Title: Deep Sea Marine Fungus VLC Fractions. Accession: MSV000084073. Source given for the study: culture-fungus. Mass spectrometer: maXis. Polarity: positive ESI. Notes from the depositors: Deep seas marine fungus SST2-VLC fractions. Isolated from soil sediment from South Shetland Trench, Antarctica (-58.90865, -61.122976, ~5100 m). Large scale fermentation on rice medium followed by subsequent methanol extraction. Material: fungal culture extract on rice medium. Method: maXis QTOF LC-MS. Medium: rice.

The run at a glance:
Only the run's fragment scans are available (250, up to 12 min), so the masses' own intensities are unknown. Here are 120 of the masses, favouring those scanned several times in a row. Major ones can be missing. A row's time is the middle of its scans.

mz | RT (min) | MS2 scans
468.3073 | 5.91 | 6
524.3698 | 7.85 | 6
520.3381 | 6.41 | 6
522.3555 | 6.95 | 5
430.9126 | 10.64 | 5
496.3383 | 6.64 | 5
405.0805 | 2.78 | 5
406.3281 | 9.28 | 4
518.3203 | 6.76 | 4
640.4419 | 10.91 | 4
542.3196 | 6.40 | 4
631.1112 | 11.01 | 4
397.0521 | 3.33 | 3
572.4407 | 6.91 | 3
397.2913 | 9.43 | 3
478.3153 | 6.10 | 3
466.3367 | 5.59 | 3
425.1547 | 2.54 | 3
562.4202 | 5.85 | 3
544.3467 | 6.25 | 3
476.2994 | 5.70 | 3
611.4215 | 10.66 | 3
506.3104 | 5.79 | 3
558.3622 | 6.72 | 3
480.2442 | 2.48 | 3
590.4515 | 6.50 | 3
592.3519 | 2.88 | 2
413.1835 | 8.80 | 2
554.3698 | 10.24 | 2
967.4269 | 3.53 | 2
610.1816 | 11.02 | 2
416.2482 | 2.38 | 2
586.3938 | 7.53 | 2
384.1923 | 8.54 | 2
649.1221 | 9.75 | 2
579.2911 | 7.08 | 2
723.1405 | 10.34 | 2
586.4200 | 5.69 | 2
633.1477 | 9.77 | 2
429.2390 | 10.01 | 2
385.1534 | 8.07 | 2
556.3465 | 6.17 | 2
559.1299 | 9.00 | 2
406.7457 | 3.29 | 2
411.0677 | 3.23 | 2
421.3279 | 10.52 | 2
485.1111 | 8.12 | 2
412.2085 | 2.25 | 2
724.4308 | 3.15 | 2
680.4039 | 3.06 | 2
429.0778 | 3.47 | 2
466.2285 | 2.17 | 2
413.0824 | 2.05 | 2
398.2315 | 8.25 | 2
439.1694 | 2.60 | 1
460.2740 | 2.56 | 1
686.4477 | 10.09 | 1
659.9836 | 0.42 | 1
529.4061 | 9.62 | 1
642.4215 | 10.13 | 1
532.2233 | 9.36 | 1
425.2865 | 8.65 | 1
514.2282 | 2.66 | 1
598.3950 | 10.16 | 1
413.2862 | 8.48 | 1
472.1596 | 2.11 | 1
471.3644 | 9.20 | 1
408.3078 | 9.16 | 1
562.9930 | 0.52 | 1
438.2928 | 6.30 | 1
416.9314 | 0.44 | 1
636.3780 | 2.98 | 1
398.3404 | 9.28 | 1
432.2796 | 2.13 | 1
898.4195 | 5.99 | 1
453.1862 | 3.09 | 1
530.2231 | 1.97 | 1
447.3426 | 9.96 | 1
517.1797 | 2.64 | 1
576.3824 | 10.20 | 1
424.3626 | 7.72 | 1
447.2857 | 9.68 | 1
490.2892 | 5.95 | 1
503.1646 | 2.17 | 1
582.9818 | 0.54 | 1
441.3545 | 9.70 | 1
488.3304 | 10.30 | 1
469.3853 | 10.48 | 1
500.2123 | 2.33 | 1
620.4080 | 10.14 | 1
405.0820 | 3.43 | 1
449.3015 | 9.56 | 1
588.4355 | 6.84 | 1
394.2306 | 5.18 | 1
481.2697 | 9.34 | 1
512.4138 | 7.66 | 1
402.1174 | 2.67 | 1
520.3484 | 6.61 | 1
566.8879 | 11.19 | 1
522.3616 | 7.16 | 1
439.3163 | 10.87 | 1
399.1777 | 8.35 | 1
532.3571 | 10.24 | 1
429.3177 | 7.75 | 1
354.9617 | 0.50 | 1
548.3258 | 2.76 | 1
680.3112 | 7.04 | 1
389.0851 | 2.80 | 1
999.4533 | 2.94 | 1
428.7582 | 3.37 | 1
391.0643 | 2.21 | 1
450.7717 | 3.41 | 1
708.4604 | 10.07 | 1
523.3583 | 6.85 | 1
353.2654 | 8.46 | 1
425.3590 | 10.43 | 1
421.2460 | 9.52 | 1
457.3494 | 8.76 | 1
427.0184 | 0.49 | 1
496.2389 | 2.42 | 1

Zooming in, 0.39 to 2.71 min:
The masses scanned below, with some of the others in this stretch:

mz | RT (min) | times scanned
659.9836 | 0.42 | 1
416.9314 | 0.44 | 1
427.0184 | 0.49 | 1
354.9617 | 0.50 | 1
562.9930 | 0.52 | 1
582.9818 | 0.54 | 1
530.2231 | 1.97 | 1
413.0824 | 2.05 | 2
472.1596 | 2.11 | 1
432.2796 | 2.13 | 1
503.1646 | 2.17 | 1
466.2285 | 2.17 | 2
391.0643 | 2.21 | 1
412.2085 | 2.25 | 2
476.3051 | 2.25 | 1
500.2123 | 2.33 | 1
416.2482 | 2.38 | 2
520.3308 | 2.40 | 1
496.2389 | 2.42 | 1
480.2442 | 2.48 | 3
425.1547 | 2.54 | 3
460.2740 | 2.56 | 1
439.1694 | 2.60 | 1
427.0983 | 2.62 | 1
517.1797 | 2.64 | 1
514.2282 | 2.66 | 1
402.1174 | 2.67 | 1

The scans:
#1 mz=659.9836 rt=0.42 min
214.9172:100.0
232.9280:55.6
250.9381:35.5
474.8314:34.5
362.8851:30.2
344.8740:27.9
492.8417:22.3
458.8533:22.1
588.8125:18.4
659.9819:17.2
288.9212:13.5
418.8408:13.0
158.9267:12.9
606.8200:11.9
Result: Likely inorganic or metal-containing ion. (p = 0.65)

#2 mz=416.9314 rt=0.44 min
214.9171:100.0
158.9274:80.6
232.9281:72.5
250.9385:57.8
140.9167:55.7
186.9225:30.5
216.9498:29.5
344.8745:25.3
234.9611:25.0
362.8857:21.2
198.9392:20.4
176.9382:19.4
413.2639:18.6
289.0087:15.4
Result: Likely inorganic or metal-containing ion. (p = 0.65)

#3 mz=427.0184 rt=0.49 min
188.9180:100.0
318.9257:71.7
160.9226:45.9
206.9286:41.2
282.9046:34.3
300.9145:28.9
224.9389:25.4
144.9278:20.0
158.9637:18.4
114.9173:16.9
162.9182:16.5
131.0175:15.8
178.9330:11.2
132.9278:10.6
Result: Likely inorganic or metal-containing ion. (p = 0.65)

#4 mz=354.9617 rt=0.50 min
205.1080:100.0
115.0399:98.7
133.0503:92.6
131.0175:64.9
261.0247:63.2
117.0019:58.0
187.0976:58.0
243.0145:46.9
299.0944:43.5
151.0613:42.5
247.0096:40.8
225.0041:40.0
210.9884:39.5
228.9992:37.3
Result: By mass alone: 151.0613 C6H7N4O+, 133.0503 C6H5N4+. No confident formula. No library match.

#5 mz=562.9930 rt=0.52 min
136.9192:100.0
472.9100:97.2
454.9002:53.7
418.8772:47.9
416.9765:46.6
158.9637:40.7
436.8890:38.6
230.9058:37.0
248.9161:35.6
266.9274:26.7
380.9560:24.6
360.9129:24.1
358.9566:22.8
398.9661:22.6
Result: Likely inorganic or metal-containing ion. (p = 0.65)

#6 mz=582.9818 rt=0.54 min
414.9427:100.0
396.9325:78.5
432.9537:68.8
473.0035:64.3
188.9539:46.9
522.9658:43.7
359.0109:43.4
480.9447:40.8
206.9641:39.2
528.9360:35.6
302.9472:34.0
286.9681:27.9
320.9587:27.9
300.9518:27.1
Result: Likely inorganic or metal-containing ion. (p = 0.65)

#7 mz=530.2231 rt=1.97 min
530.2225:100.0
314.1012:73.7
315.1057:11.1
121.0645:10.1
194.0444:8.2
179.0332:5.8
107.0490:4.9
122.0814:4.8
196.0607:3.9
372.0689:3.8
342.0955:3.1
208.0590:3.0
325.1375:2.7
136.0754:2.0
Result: By mass alone: 121.0645 C8H9O+, 107.0490 C7H7O+. No confident formula. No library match.

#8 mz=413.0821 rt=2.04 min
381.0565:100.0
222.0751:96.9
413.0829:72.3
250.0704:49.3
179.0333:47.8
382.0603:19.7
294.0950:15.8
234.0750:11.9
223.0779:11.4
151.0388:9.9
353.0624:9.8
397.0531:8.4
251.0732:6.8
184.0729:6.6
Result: Ion formula probably C19H18NaO9+.

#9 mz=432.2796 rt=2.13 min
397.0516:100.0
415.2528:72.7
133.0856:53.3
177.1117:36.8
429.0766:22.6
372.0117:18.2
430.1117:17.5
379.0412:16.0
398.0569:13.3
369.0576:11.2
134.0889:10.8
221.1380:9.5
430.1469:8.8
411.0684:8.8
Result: Ion formula probably C18H42NO10+. A better scan would help confirm this. Much of the strong signal is not assigned to this ion.

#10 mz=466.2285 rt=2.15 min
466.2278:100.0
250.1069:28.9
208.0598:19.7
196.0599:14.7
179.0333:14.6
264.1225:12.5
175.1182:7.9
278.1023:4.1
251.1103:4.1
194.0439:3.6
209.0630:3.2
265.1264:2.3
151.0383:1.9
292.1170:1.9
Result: No confident formula. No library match.

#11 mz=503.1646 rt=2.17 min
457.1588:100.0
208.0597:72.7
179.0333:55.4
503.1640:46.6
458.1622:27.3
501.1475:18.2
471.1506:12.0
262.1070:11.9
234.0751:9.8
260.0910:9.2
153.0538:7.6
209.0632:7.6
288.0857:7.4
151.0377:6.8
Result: Precursor loses CH2O2 to 457.1588. By mass alone: 153.0538 C8H9O3+. No confident formula. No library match.

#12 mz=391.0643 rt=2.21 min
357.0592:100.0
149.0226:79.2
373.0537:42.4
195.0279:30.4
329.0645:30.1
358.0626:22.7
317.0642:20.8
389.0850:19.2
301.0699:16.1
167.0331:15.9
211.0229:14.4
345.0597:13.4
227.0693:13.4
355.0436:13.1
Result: Ion formula C18H15O10+; adduct and structure open. (p = 0.97).
Assigned peaks: 149.0226 = C8H5O3+ | 167.0331 = C8H7O4+ | 195.0279 = C9H7O5+ (loss of C9H8O5) | 211.0229 = C9H7O6+ (loss of C9H8O4) | 227.0693 = C14H11O3+ (loss of C4H4O7) | 301.0699 = C16H13O6+ (loss of C2H2O4) | 317.0642 = C16H13O7+ (loss of C2H2O3) | 329.0645 = C17H13O7+ (loss of CH2O3) | 345.0597 = C17H13O8+ (loss of CH2O2) | 355.0436 = C18H11O8+ (loss of 2 H2O) | 373.0537 = C18H13O9+ (loss of H2O)

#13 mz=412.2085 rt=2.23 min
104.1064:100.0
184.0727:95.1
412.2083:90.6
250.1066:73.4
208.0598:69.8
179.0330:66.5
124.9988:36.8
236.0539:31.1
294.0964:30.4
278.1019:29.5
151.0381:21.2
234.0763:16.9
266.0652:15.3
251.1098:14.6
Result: Ion formula probably C17H35NO8P+. (p = 0.58).
Assigned peaks: 104.1064 = C5H14NO+ | 124.9988 = C2H6O4P+ | 151.0381 = C8H7O3+ | 179.0330 = C9H7O4+ | 184.0727 = C5H15NO4P+ | 208.0598 = C10H10NO4+ | 412.2083 = precursor

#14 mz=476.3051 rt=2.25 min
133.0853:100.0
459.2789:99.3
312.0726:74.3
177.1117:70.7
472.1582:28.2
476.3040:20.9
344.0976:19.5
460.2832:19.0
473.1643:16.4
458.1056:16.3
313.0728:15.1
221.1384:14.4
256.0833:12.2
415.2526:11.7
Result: [M+NH4]+ of C20H42O11, probably decaethylene glycol, OCCOCCOCCOCCOCCOCCOCCOCCOCCOCCO. (p = 0.72).
Possible structures for C20H42O11 [M+NH4]+ (probability): decaethylene glycol, OCCOCCOCCOCCOCCOCCOCCOCCOCCOCCO: 0.72 | something else: 0.28
Assigned peaks: 133.0853 = C6H13O3+ (piece *CCOCCOCCO) | 177.1117 = C8H17O4+ (piece *CCOCCOCCOCCO) | 221.1384 = C10H21O5+ (piece *CCOCCOCCOCCOCCO) | 415.2526 = C18H39O10+ (piece *OCCOCCOCCOCCOCCOCCOCCOCCOCCO) | 459.2789 = C20H43O11+ (loss of NH3) | 476.3040 = precursor

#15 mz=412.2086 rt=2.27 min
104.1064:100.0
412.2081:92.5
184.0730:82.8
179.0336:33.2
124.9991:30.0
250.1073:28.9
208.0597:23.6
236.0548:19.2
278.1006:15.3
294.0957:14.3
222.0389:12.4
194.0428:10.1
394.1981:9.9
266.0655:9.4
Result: By mass alone: 104.1064 C5H14NO+. Formula candidates: C22H31NNaO5+ 0.17. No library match.

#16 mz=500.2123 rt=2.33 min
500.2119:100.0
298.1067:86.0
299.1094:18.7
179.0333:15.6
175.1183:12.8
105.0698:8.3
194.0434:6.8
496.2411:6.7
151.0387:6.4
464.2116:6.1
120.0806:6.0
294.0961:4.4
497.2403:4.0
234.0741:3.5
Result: Ion C24H30N5O7+, likely [M+H]+ of C24H29N5O7; structure open. (p = 0.78). Class: Carboxylic acids and derivatives.
Assigned peaks: 105.0698 = C8H9+ | 120.0806 = C8H10N+ | 151.0387 = C8H7O3+ | 175.1183 = C6H15N4O2+ | 179.0333 = C9H7O4+ | 194.0434 = C9H8NO4+ | 294.0961 = C14H16NO6+ | 298.1067 = C17H16NO4+ | 500.2119 = precursor

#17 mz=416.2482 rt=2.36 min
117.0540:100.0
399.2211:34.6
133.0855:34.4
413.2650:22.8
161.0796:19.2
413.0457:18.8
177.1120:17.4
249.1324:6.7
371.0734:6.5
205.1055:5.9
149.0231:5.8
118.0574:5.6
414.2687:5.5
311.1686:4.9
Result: Precursor loses NH3 to 399.2211. Formula candidates: C17H38NO10+ 0.69. The first would be C17H34O10 as [M+NH4]+. If C17H38NO10+: peaks explained: 399.2211 C17H35O10+, 311.1686 C13H27O8+, 205.1055 C9H17O5+, 177.1120 C8H17O4+, 161.0796 C7H13O4+, 149.0231 C8H5O3+, 133.0855 C6H13O3+, 117.0540 C5H9O3+. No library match.

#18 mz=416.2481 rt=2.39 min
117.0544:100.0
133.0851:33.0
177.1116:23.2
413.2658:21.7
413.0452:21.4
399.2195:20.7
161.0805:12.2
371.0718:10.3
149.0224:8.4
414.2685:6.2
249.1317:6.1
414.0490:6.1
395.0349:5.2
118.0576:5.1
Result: By mass alone: 161.0805 C7H13O4+, 149.0224 C8H5O3+, 133.0851 C6H13O3+, 117.0544 C5H9O3+. Formula candidates: C17H38NO10+ 0.39. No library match.

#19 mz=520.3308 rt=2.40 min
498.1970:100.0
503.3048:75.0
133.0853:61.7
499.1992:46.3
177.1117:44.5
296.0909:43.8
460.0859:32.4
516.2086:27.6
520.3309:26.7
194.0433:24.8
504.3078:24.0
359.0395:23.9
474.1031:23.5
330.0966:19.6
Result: Ion formula probably C22H50NO12+. Much of the strong signal is not assigned to this ion.

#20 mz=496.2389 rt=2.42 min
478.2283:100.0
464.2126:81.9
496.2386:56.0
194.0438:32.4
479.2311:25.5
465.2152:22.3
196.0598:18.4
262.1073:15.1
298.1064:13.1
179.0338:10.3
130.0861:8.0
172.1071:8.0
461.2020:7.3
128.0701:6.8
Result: Precursor loses H2O to 478.2283, CH4O to 464.2126. By mass alone: 172.1071 C7H14N3O2+, 130.0861 C6H12NO2+, 128.0701 C6H10NO2+. Formula candidates: C22H34N5O8+ 0.47. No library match.

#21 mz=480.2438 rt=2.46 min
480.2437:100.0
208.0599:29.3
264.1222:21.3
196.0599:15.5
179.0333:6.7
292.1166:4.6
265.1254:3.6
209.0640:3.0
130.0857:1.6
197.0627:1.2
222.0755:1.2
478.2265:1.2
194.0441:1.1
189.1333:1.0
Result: By mass alone: 130.0857 C6H12NO2+. No confident formula. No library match.

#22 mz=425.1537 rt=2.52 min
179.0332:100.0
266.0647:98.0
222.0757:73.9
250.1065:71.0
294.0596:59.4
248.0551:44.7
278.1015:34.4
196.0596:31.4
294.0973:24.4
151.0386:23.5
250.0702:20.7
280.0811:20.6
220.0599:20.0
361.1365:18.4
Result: Ion C19H25N2O9+, likely [M+H]+ of C19H24N2O9; structure open. (p = 0.79). Class: Carboxylic acids and derivatives.
Assigned peaks: 151.0386 = C8H7O3+ | 179.0332 = C9H7O4+ | 196.0596 = C9H10NO4+ | 220.0599 = C11H10NO4+ | 222.0757 = C11H12NO4+ | 248.0551 = C12H10NO5+ (loss of C7H15NO4) | 250.0702 = C12H12NO5+ (loss of C7H13NO4) | 250.1065 = C13H16NO4+ (loss of C6H9NO5) | 266.0647 = C12H12NO6+ (loss of C7H13NO3) | 278.1015 = C14H16NO5+ (loss of C5H9NO4) | 280.0811 = C13H14NO6+ (loss of C6H11NO3) | 294.0596 = C13H12NO7+ (loss of C6H13NO2) | 361.1365 = C15H23NO9+•

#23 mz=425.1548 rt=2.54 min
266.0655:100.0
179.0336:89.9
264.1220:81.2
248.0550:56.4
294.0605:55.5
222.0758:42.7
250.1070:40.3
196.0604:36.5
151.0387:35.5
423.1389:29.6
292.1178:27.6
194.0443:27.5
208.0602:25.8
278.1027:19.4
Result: Ion C19H25N2O9+, likely [M+H]+ of C19H24N2O9; structure open. (p = 0.81). Class: Carboxylic acids and derivatives.
Assigned peaks: 151.0387 = C8H7O3+ | 179.0336 = C9H7O4+ | 194.0443 = C9H8NO4+ | 196.0604 = C9H10NO4+ | 208.0602 = C10H10NO4+ | 222.0758 = C11H12NO4+ | 248.0550 = C12H10NO5+ (loss of C7H15NO4) | 250.1070 = C13H16NO4+ (loss of C6H9NO5) | 264.1220 = C14H18NO4+ (loss of C5H7NO5) | 266.0655 = C12H12NO6+ (loss of C7H13NO3) | 292.1178 = C15H18NO5+ (loss of C4H7NO4) | 294.0605 = C13H12NO7+ (loss of C6H13NO2)

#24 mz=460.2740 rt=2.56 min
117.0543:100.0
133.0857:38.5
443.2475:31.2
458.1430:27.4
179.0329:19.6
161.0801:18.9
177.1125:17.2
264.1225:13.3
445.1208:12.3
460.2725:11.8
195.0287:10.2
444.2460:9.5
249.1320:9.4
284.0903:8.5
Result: [M+NH4]+ of C19H38O11, probably O=C(O)CCOCCOCCOCCOCCOCCOCCOCCOCCO. (p = 0.72). Class: Carboxylic acids and derivatives.
Possible structures for C19H38O11 [M+NH4]+ (probability): O=C(O)CCOCCOCCOCCOCCOCCOCCOCCOCCO: 0.72 | something else: 0.28
Assigned peaks: 117.0543 = C5H9O3+ | 133.0857 = C6H13O3+ (piece *CCOCCOCCO) | 161.0801 = C7H13O4+ | 177.1125 = C8H17O4+ (piece *CCOCCOCCOCCO) | 179.0329 = C9H7O4+ | 195.0287 = C9H7O5+ | 249.1320 = C11H21O6+ | 443.2475 = C19H39O11+ (loss of NH3) | 460.2725 = precursor

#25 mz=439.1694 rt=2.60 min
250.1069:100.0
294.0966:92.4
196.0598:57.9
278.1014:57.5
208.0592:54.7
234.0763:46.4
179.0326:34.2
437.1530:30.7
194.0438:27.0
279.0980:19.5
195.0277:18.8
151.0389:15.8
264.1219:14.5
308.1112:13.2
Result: Ion formula probably C20H27N2O9+. A better scan would help confirm this. (p = 0.70).
Assigned peaks: 151.0389 = C8H7O3+ | 179.0326 = C9H7O4+ | 194.0438 = C9H8NO4+ | 195.0277 = C9H7O5+ | 196.0598 = C9H10NO4+ | 208.0592 = C10H10NO4+ | 250.1069 = C13H16NO4+ (loss of C7H11NO5) | 264.1219 = C14H18NO4+ (loss of C6H9NO5) | 278.1014 = C14H16NO5+ (loss of C6H11NO4) | 294.0966 = C14H16NO6+ (loss of C6H11NO3) | 308.1112 = C15H18NO6+ (loss of C5H9NO3)

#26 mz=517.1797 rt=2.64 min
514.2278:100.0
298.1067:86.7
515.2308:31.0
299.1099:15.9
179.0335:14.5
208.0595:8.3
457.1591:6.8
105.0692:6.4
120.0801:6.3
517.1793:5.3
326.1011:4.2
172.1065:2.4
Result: By mass alone: 120.0801 C8H10N+, 105.0692 C8H9+. No confident formula. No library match.

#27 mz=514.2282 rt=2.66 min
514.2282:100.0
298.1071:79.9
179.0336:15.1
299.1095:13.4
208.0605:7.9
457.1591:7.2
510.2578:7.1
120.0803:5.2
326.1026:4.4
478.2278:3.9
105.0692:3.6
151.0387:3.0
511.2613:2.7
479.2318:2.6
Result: By mass alone: 120.0803 C8H10N+. No confident formula. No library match.

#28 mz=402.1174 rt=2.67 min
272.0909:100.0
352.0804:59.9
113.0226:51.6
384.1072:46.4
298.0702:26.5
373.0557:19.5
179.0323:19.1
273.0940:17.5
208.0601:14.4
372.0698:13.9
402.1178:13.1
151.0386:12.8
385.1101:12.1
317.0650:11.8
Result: Ion formula probably C20H20NO8+. (p = 0.82).
Assigned peaks: 113.0226 = C5H5O3+ | 151.0386 = C8H7O3+ | 179.0323 = C9H7O4+ | 208.0601 = C10H10NO4+ (loss of C10H10O4) | 272.0909 = C15H14NO4+ (loss of C5H6O4) | 298.0702 = C16H12NO5+ (loss of C4H8O3) | 317.0650 = C16H13O7+ (loss of C4H7NO) | 352.0804 = C19H14NO6+ | 372.0698 = C18H14NO8+ (loss of C2H6) | 384.1072 = C20H18NO7+ (loss of H2O) | 402.1178 = precursor

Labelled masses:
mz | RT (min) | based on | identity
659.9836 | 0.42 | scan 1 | probably an inorganic or metal-containing ion
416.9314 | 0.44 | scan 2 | probably an inorganic or metal-containing ion
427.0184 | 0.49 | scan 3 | probably an inorganic or metal-containing ion
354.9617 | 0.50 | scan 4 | not assigned
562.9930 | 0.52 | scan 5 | probably an inorganic or metal-containing ion
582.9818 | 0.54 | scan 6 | probably an inorganic or metal-containing ion
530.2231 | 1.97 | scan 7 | not assigned
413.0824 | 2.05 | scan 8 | tentatively C19H18NaO9+
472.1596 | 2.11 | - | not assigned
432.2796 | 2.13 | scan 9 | tentatively C18H42NO10+ (the spectrum may be mixed)
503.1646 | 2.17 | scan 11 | not assigned
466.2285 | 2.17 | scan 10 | not assigned
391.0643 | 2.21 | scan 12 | C18H15O10+
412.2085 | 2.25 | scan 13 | tentatively C17H35NO8P+
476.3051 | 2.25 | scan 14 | likely decaethylene glycol, C20H42O11 [M+NH4]+, usually a lab contaminant
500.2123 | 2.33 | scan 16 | probably C24H29N5O7 [M+H]+
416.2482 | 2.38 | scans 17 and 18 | not assigned
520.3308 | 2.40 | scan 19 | tentatively C22H50NO12+ (the spectrum may be mixed)
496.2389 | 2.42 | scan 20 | not assigned
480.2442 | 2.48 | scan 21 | not assigned
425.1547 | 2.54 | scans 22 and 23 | probably C19H24N2O9 [M+H]+
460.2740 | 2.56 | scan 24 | likely O=C(O)CCOCCOCCOCCOCCOCCOCCOCCOCCO, C19H38O11 [M+NH4]+, usually a lab contaminant
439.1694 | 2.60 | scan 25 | tentatively C20H27N2O9+
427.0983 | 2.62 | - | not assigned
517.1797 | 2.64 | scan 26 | not assigned
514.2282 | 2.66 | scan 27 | not assigned
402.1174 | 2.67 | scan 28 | tentatively C20H20NO8+